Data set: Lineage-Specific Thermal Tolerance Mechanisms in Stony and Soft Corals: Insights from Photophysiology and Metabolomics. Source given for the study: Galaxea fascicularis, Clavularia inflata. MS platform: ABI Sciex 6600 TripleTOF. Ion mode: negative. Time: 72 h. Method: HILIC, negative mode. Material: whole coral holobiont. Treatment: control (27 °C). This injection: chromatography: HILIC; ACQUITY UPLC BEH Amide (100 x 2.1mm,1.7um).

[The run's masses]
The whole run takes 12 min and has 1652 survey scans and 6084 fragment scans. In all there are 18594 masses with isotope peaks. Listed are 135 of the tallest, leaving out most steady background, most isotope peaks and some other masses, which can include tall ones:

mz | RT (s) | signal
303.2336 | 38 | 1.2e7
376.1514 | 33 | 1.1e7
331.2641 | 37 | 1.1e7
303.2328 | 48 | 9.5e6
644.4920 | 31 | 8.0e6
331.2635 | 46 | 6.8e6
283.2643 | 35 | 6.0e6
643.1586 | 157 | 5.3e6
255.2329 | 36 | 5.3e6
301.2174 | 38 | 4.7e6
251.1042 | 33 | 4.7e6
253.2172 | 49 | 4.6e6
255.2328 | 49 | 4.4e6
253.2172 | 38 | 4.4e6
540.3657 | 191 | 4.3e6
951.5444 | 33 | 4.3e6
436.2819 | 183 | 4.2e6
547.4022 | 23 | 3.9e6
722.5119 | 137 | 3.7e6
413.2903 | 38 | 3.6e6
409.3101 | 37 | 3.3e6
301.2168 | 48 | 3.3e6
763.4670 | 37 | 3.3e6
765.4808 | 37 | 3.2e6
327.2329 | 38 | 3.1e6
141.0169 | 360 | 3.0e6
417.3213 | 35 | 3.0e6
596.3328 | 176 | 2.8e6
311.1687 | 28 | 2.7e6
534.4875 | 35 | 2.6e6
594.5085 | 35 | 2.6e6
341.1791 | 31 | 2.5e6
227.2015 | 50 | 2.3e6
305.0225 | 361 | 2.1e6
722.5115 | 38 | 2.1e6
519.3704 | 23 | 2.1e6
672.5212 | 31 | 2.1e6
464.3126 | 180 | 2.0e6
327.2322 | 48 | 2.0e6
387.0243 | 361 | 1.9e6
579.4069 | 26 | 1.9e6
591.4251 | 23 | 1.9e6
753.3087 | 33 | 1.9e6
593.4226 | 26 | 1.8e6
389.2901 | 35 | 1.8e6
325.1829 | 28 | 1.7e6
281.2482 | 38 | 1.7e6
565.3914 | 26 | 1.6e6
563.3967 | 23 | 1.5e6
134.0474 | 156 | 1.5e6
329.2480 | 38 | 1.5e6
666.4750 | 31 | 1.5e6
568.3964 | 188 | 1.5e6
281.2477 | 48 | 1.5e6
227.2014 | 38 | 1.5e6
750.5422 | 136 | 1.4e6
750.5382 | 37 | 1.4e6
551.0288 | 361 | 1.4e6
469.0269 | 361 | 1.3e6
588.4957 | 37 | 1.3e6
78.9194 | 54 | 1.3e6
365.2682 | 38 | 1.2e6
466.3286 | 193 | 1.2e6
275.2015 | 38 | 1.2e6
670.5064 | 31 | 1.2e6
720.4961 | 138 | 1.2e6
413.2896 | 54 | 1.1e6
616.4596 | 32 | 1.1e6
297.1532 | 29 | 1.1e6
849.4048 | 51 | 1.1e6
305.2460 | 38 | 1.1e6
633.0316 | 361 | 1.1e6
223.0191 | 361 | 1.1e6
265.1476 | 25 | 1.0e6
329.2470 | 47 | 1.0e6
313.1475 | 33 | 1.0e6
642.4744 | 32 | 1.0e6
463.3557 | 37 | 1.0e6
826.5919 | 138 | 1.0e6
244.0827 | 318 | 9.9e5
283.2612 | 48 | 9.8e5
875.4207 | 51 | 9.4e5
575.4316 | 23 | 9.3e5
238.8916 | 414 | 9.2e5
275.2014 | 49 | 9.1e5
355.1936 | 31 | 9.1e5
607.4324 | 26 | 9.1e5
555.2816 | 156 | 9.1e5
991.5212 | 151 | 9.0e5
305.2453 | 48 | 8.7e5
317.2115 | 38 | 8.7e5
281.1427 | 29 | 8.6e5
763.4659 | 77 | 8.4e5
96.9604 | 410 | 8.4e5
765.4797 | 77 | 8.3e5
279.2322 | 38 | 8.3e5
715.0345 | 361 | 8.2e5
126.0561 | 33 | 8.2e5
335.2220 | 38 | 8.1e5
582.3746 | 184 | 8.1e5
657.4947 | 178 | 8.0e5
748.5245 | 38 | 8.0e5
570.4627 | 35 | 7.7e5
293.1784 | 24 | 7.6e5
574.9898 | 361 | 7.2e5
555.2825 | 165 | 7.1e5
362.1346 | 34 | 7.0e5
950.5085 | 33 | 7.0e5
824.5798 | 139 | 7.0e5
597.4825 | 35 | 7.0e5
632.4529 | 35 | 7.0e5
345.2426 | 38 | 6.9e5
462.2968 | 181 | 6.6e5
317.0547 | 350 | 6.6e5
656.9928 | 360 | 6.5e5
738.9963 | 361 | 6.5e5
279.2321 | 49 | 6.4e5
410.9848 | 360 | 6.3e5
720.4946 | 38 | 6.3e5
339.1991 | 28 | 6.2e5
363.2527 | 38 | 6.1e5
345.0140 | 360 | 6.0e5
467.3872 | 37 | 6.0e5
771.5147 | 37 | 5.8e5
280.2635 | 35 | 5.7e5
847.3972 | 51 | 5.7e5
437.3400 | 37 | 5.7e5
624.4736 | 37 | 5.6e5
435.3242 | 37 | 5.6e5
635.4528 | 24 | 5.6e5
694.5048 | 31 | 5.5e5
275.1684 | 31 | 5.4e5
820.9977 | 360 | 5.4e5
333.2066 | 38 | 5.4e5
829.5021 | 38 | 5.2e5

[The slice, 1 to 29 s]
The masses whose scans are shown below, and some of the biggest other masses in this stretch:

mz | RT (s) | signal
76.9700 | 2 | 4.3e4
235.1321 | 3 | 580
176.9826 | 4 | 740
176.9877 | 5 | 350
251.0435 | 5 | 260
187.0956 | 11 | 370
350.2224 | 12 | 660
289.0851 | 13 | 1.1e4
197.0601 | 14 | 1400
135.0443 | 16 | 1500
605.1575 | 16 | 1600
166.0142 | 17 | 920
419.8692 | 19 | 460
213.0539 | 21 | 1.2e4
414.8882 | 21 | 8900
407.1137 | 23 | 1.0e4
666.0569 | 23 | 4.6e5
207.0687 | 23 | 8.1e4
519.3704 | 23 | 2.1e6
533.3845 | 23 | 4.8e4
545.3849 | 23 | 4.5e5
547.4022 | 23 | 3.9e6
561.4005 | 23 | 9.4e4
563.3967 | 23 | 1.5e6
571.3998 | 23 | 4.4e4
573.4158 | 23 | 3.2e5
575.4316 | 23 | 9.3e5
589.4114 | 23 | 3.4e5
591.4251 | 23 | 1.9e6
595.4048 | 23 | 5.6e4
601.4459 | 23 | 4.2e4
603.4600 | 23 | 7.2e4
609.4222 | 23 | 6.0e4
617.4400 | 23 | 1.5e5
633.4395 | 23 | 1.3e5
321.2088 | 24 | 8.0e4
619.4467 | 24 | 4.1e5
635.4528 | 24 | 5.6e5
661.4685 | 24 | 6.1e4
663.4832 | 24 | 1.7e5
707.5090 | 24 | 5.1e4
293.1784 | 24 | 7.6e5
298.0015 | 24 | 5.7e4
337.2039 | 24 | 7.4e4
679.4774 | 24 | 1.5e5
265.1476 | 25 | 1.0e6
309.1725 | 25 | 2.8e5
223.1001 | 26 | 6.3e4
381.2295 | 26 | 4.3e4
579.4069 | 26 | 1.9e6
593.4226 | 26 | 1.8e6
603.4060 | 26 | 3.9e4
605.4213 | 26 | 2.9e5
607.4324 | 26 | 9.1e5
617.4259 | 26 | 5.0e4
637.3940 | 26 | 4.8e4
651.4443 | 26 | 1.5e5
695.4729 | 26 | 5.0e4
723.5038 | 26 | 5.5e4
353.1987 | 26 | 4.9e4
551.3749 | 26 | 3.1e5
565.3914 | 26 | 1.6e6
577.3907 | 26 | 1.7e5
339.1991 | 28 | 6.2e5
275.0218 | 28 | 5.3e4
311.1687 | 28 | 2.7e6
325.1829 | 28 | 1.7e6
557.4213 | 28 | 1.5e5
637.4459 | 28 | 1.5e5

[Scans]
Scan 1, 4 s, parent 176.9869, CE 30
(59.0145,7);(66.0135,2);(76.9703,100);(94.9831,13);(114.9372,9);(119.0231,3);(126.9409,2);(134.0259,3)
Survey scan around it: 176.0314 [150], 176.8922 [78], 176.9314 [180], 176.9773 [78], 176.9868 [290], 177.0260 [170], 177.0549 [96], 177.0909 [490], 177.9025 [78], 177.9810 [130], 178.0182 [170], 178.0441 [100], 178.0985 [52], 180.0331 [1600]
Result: Formula candidates: C5H5O5S-, score 0.09. By mass alone: 59.0145 C2H3O2-. The spectrum may be mixed.

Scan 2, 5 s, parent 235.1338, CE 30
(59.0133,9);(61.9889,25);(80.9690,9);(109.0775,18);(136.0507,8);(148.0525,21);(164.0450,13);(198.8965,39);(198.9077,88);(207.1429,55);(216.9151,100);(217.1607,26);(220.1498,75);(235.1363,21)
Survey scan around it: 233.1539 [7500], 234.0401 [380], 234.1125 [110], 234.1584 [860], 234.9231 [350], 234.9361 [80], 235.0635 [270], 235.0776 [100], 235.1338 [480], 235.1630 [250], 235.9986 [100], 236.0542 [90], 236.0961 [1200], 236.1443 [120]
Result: By mass alone: 59.0133 C2H3O2-. The spectrum may be mixed.

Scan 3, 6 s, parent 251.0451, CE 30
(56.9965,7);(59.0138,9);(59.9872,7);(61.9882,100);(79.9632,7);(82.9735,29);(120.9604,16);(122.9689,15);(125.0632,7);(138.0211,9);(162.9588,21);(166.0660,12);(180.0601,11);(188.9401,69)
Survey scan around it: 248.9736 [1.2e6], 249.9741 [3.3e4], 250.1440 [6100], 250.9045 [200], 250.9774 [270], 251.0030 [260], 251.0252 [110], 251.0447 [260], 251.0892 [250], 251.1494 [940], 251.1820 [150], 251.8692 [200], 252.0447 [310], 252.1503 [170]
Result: Likely inorganic or metal-containing ion. The spectrum may be mixed.

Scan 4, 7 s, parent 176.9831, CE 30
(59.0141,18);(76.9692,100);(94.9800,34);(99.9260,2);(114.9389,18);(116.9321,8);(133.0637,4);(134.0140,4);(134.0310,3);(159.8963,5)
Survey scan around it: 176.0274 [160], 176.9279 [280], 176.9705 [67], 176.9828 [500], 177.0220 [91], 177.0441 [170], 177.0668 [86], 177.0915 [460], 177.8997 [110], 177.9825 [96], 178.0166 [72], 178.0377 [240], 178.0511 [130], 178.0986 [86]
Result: Likely inorganic or metal-containing ion. The spectrum may be mixed.

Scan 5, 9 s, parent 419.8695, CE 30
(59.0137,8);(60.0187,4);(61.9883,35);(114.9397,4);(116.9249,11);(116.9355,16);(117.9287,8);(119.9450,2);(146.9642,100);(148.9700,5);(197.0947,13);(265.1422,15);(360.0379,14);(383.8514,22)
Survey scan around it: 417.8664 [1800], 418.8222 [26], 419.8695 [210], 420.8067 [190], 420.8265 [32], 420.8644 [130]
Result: Likely inorganic or metal-containing ion.

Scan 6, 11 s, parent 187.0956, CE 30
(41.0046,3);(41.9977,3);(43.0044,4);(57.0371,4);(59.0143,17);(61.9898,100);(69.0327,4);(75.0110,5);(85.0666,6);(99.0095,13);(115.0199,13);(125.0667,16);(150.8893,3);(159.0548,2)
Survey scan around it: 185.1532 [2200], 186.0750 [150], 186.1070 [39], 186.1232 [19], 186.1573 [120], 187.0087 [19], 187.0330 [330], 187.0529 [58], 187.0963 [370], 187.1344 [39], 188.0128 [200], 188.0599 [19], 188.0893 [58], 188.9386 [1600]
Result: Not annotated. The spectrum may be mixed.

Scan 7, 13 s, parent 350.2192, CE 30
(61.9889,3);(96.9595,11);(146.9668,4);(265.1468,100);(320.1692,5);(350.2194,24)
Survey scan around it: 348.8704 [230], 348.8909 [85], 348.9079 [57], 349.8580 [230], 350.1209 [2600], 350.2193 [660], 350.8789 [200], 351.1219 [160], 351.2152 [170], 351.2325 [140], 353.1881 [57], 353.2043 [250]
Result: Unassigned. The spectrum may be mixed.

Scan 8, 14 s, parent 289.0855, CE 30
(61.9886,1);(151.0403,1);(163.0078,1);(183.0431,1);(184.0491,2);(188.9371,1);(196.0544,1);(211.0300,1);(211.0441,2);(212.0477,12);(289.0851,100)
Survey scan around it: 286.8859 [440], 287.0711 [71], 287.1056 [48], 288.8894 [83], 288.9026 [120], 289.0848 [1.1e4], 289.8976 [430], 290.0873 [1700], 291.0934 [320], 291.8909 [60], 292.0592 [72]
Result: Formula candidates: C11H17N2O5S-, score 0.27.

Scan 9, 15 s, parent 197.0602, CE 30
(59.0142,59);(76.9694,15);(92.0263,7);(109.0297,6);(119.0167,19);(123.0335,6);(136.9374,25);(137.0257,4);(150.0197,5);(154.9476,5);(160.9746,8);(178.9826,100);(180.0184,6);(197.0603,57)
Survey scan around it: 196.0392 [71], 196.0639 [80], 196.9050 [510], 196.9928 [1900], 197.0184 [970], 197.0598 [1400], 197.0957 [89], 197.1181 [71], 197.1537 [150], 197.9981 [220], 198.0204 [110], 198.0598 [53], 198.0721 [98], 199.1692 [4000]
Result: Ion C13H9O2-, likely [M-H]- of C13H10O2; structure open. Much of the strong signal is not assigned to this ion. The spectrum may be mixed.

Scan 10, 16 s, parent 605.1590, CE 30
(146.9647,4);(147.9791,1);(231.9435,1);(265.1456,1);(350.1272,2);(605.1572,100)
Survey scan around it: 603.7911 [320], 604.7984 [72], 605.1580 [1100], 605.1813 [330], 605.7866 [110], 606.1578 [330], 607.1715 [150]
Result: Formula candidates: C19H35N4O14P2-, score 0.19.

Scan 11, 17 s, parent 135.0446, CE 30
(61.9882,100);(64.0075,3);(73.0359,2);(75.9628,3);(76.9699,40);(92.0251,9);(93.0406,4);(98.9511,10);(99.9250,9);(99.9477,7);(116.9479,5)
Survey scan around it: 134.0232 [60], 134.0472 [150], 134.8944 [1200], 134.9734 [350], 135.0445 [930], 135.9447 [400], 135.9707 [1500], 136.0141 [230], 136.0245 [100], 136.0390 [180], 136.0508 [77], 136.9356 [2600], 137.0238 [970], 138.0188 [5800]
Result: Ion formula probably C8H7O2-. Much of the strong signal is not assigned to this ion. The spectrum may be mixed.

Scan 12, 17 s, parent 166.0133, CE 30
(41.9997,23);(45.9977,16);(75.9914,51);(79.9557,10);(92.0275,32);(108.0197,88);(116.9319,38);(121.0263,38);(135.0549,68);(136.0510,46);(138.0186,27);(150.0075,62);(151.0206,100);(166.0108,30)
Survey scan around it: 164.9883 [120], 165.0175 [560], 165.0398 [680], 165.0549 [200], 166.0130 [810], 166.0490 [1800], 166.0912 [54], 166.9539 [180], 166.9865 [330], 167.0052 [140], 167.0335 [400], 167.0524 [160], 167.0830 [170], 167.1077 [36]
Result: By mass alone: 108.0197 C4H2N3O-. The spectrum may be mixed.

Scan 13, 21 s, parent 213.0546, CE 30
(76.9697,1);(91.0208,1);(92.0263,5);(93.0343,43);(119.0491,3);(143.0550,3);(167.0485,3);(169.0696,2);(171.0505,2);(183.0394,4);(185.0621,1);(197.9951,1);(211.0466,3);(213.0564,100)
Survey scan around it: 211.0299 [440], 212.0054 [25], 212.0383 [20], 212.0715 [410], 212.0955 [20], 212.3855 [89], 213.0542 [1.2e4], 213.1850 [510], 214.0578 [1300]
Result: The ion is C13H9O3-. Class: Benzene and substituted derivatives. This scan alone may not settle the call.

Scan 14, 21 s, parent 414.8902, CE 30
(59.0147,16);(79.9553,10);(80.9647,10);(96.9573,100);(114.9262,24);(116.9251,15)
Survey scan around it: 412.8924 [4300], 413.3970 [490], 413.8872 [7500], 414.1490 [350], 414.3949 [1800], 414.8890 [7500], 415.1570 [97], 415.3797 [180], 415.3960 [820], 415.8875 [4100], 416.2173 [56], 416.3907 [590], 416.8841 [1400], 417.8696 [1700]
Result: Likely inorganic or metal-containing ion.

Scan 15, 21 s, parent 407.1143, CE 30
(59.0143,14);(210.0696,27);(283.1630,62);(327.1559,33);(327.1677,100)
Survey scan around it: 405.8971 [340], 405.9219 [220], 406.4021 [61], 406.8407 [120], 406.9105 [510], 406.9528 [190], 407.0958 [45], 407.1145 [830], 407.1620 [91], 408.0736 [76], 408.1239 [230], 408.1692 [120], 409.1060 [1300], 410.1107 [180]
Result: Ion formula probably C20H23O7S-. This scan alone may not settle the call. Much of the strong signal is not assigned to this ion. The spectrum may be mixed.

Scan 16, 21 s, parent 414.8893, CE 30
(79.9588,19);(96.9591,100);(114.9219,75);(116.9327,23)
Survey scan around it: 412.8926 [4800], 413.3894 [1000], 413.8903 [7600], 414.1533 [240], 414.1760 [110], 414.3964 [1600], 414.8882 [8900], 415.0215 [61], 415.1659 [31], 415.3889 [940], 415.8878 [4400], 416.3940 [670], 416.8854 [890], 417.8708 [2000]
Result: Likely inorganic or metal-containing ion. This scan alone may not settle the call.

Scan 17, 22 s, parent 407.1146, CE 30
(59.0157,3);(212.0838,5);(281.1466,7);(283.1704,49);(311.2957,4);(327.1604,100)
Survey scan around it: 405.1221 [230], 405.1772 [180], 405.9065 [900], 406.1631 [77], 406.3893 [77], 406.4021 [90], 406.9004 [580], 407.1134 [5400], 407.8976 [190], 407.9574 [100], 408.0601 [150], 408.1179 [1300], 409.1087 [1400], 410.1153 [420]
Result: Ion C20H23O7S-, likely [M-H]- of C20H24O7S; structure open.

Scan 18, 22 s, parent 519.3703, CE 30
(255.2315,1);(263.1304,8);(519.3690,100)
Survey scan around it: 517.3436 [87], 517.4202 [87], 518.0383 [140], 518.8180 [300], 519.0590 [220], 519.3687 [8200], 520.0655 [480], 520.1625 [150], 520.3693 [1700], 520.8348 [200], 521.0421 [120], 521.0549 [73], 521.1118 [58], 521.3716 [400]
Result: The ion is C31H51O6-. This scan alone may not settle the call.

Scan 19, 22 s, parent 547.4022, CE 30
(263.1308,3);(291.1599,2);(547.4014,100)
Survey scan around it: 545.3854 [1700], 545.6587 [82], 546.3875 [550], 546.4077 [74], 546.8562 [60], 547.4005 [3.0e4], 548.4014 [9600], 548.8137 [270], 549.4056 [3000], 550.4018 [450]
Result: Ion formula probably C33H55O6-. This scan alone may not settle the call.

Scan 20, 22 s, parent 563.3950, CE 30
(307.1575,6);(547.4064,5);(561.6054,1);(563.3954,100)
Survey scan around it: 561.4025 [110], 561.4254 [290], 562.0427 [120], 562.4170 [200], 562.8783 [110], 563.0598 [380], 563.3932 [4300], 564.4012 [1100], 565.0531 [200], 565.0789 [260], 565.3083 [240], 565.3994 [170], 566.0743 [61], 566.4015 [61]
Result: Ion formula probably C33H55O7-. Another ion of the same compound would help confirm this.

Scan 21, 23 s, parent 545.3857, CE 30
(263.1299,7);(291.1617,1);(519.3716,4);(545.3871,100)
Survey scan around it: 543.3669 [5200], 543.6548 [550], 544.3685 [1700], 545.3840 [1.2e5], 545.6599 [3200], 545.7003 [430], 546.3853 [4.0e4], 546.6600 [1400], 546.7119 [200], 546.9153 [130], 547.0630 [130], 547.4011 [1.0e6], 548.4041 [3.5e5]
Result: Ion formula probably C33H53O6-. This scan alone may not settle the call.

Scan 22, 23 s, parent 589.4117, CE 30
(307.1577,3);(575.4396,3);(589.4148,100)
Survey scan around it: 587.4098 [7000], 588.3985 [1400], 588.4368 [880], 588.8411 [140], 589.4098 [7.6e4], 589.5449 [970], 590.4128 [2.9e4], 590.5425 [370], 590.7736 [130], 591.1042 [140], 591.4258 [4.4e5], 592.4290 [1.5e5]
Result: Ion formula probably C32H63O5P2-.

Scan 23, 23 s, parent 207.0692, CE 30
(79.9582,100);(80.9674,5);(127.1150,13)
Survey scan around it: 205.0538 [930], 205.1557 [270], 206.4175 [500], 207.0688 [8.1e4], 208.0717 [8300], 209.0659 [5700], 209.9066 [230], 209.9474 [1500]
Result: Ion C8H15O4S-, likely [M-H]- of C8H16O4S; structure open.

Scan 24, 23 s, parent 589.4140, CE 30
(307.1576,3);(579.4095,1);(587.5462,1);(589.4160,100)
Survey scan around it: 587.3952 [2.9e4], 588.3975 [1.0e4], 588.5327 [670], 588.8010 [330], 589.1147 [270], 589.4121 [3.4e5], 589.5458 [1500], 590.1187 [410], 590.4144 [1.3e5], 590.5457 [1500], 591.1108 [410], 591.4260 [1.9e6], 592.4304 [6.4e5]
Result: Ion formula probably C32H63O5P2-.

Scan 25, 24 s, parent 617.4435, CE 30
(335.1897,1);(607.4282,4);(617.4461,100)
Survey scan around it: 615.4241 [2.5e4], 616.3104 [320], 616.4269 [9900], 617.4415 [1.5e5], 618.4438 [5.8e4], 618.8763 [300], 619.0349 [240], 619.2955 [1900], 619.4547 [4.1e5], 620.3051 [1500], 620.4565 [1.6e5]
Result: Ion formula probably C37H61O7-. Another ion of the same compound would help confirm this.

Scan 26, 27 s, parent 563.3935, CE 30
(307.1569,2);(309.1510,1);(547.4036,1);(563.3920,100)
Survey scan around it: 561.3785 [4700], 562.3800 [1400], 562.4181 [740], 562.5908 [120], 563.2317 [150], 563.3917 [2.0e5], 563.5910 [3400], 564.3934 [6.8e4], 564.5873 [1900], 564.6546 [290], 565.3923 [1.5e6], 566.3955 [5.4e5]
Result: The ion is C33H55O7-.

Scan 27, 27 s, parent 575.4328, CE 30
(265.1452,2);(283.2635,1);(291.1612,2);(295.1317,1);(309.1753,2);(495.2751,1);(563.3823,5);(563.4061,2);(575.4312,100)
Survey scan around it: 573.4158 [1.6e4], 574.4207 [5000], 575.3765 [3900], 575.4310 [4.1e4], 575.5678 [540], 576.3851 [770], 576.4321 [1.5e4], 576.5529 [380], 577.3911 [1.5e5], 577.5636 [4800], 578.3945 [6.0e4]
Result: Ion formula probably C35H59O6-. This scan alone may not settle the call.

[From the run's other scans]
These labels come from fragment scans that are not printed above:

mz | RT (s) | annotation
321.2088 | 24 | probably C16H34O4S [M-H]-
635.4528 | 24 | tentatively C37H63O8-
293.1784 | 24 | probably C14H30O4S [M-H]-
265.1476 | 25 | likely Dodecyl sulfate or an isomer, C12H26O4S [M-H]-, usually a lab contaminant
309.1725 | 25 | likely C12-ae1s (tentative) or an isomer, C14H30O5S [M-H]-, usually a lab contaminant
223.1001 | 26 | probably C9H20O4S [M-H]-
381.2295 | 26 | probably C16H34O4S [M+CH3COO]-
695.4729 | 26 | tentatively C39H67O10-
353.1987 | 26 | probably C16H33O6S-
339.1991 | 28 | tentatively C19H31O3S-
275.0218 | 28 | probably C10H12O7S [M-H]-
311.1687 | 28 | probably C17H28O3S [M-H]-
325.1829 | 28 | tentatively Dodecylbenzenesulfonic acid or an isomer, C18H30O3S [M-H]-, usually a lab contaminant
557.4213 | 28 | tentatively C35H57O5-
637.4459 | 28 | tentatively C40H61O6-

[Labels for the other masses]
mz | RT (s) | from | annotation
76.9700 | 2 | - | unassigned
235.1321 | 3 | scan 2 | unassigned
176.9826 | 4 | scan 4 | probably an inorganic or metal-containing ion
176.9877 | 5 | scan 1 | unassigned
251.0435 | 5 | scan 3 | probably an inorganic or metal-containing ion
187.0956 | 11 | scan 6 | unassigned
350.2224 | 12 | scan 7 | unassigned
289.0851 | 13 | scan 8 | unassigned
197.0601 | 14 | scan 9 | probably C13H10O2 [M-H]- (the spectrum may be mixed)
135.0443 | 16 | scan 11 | tentatively C8H7O2- (the spectrum may be mixed)
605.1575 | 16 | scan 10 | unassigned
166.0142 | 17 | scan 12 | unassigned
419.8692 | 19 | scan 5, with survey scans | probably an isotope peak of 417.8705
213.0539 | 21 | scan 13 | probably C13H9O3-
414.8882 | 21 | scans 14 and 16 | probably an inorganic or metal-containing ion
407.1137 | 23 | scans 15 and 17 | probably C20H24O7S [M-H]-
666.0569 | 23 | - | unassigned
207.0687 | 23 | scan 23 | probably C8H16O4S [M-H]-
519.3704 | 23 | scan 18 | probably C31H51O6-
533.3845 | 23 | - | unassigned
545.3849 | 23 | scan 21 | tentatively C33H53O6-
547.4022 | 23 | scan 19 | tentatively C33H55O6-
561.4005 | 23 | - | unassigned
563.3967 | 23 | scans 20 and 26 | tentatively C33H55O7-
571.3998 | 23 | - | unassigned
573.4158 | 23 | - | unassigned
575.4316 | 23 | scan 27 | tentatively C35H59O6-
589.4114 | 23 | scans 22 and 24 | tentatively C32H63O5P2-
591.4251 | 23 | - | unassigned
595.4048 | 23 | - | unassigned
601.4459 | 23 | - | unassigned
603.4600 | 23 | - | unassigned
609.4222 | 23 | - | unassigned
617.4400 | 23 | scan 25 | tentatively C37H61O7-
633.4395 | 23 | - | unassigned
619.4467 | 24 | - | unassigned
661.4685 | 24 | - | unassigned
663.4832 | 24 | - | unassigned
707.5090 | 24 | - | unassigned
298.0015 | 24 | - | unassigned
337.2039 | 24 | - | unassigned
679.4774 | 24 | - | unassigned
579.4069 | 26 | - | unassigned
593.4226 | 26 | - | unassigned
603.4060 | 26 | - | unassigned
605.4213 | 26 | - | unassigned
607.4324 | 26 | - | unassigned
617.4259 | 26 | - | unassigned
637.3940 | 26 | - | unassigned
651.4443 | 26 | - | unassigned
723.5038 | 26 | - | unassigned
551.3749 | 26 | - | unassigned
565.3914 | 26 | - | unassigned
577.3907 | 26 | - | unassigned